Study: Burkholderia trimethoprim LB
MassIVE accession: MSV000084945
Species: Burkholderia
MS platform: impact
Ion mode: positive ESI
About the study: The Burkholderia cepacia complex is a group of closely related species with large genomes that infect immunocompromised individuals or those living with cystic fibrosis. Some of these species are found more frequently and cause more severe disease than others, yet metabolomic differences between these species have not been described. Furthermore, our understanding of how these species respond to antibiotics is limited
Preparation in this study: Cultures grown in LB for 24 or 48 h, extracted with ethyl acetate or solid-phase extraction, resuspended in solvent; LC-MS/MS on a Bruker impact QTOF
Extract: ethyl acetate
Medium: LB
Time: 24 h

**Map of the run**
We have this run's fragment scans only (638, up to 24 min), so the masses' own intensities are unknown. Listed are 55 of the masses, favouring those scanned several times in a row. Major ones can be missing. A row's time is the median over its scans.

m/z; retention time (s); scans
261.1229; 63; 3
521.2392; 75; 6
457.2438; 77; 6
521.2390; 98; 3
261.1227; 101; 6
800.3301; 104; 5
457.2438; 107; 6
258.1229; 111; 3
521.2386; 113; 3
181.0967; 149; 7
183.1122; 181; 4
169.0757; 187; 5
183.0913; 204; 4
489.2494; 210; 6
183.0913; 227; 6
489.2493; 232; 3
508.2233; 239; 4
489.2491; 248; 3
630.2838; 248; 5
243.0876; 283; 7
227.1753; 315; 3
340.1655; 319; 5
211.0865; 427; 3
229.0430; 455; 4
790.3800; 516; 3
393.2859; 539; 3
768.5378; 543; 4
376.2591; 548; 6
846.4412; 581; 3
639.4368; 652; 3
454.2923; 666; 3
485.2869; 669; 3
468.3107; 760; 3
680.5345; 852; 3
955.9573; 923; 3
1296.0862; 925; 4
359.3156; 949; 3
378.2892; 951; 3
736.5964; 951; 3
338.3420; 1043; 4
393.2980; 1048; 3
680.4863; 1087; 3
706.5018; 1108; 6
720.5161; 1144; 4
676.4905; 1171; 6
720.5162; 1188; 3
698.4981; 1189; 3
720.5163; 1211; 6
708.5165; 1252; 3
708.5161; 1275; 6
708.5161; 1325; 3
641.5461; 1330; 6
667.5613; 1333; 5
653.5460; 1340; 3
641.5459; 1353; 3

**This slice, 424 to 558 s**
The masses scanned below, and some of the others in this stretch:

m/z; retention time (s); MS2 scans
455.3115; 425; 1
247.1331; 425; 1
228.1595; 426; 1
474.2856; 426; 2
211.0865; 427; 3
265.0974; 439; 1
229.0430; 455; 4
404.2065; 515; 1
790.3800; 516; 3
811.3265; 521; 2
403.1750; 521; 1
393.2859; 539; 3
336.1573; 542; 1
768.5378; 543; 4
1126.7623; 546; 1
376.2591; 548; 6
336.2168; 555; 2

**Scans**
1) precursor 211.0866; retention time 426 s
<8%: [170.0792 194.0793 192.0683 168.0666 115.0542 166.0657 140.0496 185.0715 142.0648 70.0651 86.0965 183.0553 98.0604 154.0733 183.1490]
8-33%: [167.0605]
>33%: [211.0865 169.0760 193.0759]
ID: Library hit: 1-acetyl beta carboline; C13H10N2O; [M+H]+; CC(=O)c1nccc2c1[nH]c1ccccc12. Belongs to Alkaloids and derivatives / Harmala alkaloids.
Assigned peaks: 211.0865: C13H11N2O+ precursor; 193.0759: C13H9N2+ (H2O lost); 185.0715: C11H9N2O+ (C2H2 lost); 169.0760: C11H9N2+ (C2H2O lost); 167.0605: C11H7N2+ (C2H4O lost); 166.0657: C12H8N+ (CH3NO lost)

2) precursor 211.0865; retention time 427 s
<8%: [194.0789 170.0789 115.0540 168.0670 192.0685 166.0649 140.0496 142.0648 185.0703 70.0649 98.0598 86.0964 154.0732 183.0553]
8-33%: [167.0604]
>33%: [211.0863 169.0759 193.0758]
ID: Neutral formula C13H10N2O ([M+H]+); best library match 1-acetyl beta carboline, SMILES CC(=O)c1nccc2c1[nH]c1ccccc12. (Alkaloids and derivatives / Harmala alkaloids).
Assigned peaks: 211.0863: C13H11N2O+ precursor; 193.0758: C13H9N2+ (H2O lost); 185.0703: C11H9N2O+ (C2H2 lost); 169.0759: C11H9N2+ (C2H2O lost); 167.0604: C11H7N2+ (C2H4O lost); 166.0649: C12H8N+ (CH3NO lost)

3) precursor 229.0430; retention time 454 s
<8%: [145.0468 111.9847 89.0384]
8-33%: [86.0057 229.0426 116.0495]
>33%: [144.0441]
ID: Ion C12H9N2OS+, likely [M+H]+ of C12H8N2OS; structure open. Likely class: Indoles and derivatives.
Assigned peaks: 229.0426: C12H9N2OS+ precursor; 144.0441: C9H6NO+ (C3H3NS lost); 116.0495: C8H6N+ (C4H3NOS lost); 86.0057: C3H4NS+ (C9H5NO lost)

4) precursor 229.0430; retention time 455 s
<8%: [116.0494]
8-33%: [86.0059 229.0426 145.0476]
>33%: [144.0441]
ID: Ion C12H9N2OS+, likely [M+H]+ of C12H8N2OS; structure open. Likely class: Indoles and derivatives.
Assigned peaks: 229.0426: C12H9N2OS+ precursor; 144.0441: C9H6NO+ (C3H3NS lost); 116.0494: C8H6N+ (C4H3NOS lost); 86.0059: C3H4NS+ (C9H5NO lost)

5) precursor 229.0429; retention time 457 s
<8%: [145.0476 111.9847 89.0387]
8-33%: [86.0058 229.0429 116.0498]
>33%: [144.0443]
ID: Ion C12H9N2OS+, likely [M+H]+ of C12H8N2OS; structure open. Likely class: Indoles and derivatives.
Assigned peaks: 229.0429: C12H9N2OS+ precursor; 144.0443: C9H6NO+ (C3H3NS lost); 116.0498: C8H6N+ (C4H3NOS lost); 86.0058: C3H4NS+ (C9H5NO lost)

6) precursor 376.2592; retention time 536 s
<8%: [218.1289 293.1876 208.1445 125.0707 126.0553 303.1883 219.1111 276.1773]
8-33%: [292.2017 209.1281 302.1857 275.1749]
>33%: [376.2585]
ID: The ion is C21H34N3O3+. Likely class: Benzene and substituted derivatives.
Assigned peaks: 376.2585: C21H34N3O3+ precursor; 302.1857: C17H24N3O2+ (C4H10O lost); 293.1876: C19H23N3+•; 292.2017: C16H26N3O2+ (C5H8O lost); 275.1749: C16H23N2O2+ (C5H11NO lost); 218.1289: C12H16N3O+ (C9H18O2 lost); 209.1281: C11H17N2O2+ (C10H17NO lost); 208.1445: C11H18N3O+ (C10H16O2 lost); 126.0553: C6H8NO2+; 125.0707: C6H9N2O+

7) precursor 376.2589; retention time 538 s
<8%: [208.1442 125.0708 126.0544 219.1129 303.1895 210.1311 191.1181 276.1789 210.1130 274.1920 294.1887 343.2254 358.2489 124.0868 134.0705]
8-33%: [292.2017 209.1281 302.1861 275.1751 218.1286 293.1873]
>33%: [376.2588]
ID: The ion is C21H34N3O3+. Likely class: Benzene and substituted derivatives.
Assigned peaks: 376.2588: C21H34N3O3+ precursor; 302.1861: C17H24N3O2+ (C4H10O lost); 293.1873: C19H23N3+•; 292.2017: C16H26N3O2+ (C5H8O lost); 275.1751: C16H23N2O2+ (C5H11NO lost); 219.1129: C12H15N2O2+ (C9H19NO lost); 218.1286: C12H16N3O+ (C9H18O2 lost); 210.1130: C11H16NO3+ (C10H18N2 lost); 209.1281: C11H17N2O2+ (C10H17NO lost); 208.1442: C11H18N3O+ (C10H16O2 lost); 191.1181: C11H15N2O+ (C10H19NO2 lost); 126.0544: C6H8NO2+; 125.0708: C6H9N2O+

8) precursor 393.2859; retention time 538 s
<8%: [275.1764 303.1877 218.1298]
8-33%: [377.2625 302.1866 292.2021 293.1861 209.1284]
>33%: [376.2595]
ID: The ion is C21H37N4O3+. Likely class: Benzene and substituted derivatives.
Assigned peaks: 376.2595: C21H34N3O3+ (NH3 lost); 302.1866: C19H26O3+•; 293.1861: C16H25N2O3+ (C5H12N2 lost); 292.2021: C16H26N3O2+ (C5H11NO lost); 209.1284: C11H17N2O2+ (C10H20N2O lost)

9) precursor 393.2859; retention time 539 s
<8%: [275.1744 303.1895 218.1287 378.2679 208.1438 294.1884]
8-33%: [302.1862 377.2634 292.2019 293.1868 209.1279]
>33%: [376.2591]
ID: The ion is C21H37N4O3+. Likely class: Benzene and substituted derivatives.
Assigned peaks: 376.2591: C21H34N3O3+ (NH3 lost); 302.1862: C19H26O3+•; 293.1868: C19H23N3+•; 292.2019: C16H26N3O2+ (C5H11NO lost); 275.1744: C16H23N2O2+ (C5H14N2O lost); 218.1287: C12H16N3O+ (C9H21NO2 lost); 209.1279: C11H17N2O2+ (C10H20N2O lost)

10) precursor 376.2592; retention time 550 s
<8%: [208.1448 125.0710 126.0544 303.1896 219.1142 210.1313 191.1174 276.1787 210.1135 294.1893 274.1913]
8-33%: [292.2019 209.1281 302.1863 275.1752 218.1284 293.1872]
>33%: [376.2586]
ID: The ion is C21H34N3O3+. Likely class: Benzene and substituted derivatives.
Assigned peaks: 376.2586: C21H34N3O3+ precursor; 302.1863: C17H24N3O2+ (C4H10O lost); 293.1872: C19H23N3+•; 292.2019: C16H26N3O2+ (C5H8O lost); 275.1752: C16H23N2O2+ (C5H11NO lost); 274.1913: C16H24N3O+ (C5H10O2 lost); 218.1284: C12H16N3O+ (C9H18O2 lost); 209.1281: C11H17N2O2+ (C10H17NO lost); 208.1448: C11H18N3O+ (C10H16O2 lost); 191.1174: C11H15N2O+ (C10H19NO2 lost); 126.0544: C6H8NO2+; 125.0710: C6H9N2O+

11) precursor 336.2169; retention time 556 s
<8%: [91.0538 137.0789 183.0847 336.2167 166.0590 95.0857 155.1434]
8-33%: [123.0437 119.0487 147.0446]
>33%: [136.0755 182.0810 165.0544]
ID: Level 2: C10:0 N-Acyl Tyrosine | C19H29NO4 | [M+H]+ | CCCCCCCCCC(=O)NC(Cc1ccc(O)cc1)C(=O)O. Compound class: Organic acids and derivatives / Carboxylic acids and derivatives.
Assigned peaks: 336.2167: C19H30NO4+ precursor; 182.0810: C9H12NO3+ (piece *NC(Cc1ccc(O)cc1)C(=O)O); 165.0544: C9H9O3+ (piece *C(Cc1ccc(O)cc1)C(=O)O); 155.1434: C10H19O+ (piece *C(=O)CCCCCCCCC); 147.0446: C9H7O2+ (C10H23NO2 lost); 136.0755: C8H10NO+ tyrosine immonium; 123.0437: C7H7O2+; 119.0487: C8H7O+; 95.0857: C7H11+; 91.0538: C7H7+ benzyl/tropylium

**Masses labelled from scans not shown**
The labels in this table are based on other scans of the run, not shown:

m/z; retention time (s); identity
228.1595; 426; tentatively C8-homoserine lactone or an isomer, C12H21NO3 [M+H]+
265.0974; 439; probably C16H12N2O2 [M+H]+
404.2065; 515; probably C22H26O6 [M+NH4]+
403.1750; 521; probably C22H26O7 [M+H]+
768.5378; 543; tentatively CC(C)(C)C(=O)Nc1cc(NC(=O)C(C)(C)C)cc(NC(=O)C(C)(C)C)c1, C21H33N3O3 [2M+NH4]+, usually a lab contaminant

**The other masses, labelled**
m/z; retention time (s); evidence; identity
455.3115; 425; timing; probably [2M+H]+ of the molecule that gives 228.1595 (tentatively C8-homoserine lactone or an isomer)
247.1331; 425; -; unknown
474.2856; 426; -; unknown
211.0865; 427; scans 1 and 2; putatively 1-acetyl beta carboline, C13H10N2O [M+H]+
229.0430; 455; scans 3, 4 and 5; probably C12H8N2OS [M+H]+
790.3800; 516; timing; probably [2M+NH4]+ of the molecule that gives 404.2065 (C22H26O6)
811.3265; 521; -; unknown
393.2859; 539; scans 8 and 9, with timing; probably [M+NH4]+ of the molecule that gives 768.5378 (C21H33N3O3), usually a lab contaminant
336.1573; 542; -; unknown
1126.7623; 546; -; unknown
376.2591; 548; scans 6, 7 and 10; C21H34N3O3+
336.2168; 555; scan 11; putatively C10:0 N-Acyl Tyrosine, C19H29NO4 [M+H]+

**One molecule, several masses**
- At 426 s, 2 masses probably come from one molecule, tentatively C8-homoserine lactone or an isomer (C12H21NO3): 228.1595 [M+H]+ and 455.3115 [2M+H]+.
- At 515 s, 2 masses probably come from one molecule, C22H26O6: 404.2065 [M+NH4]+ and 790.3800 [2M+NH4]+.
- At 543 s, 2 masses probably come from one molecule, tentatively CC(C)(C)C(=O)Nc1cc(NC(=O)C(C)(C)C)cc(NC(=O)C(C)(C)C)c1 (C21H33N3O3), usually a lab contaminant: 768.5378 [2M+NH4]+ and 393.2859 [M+NH4]+.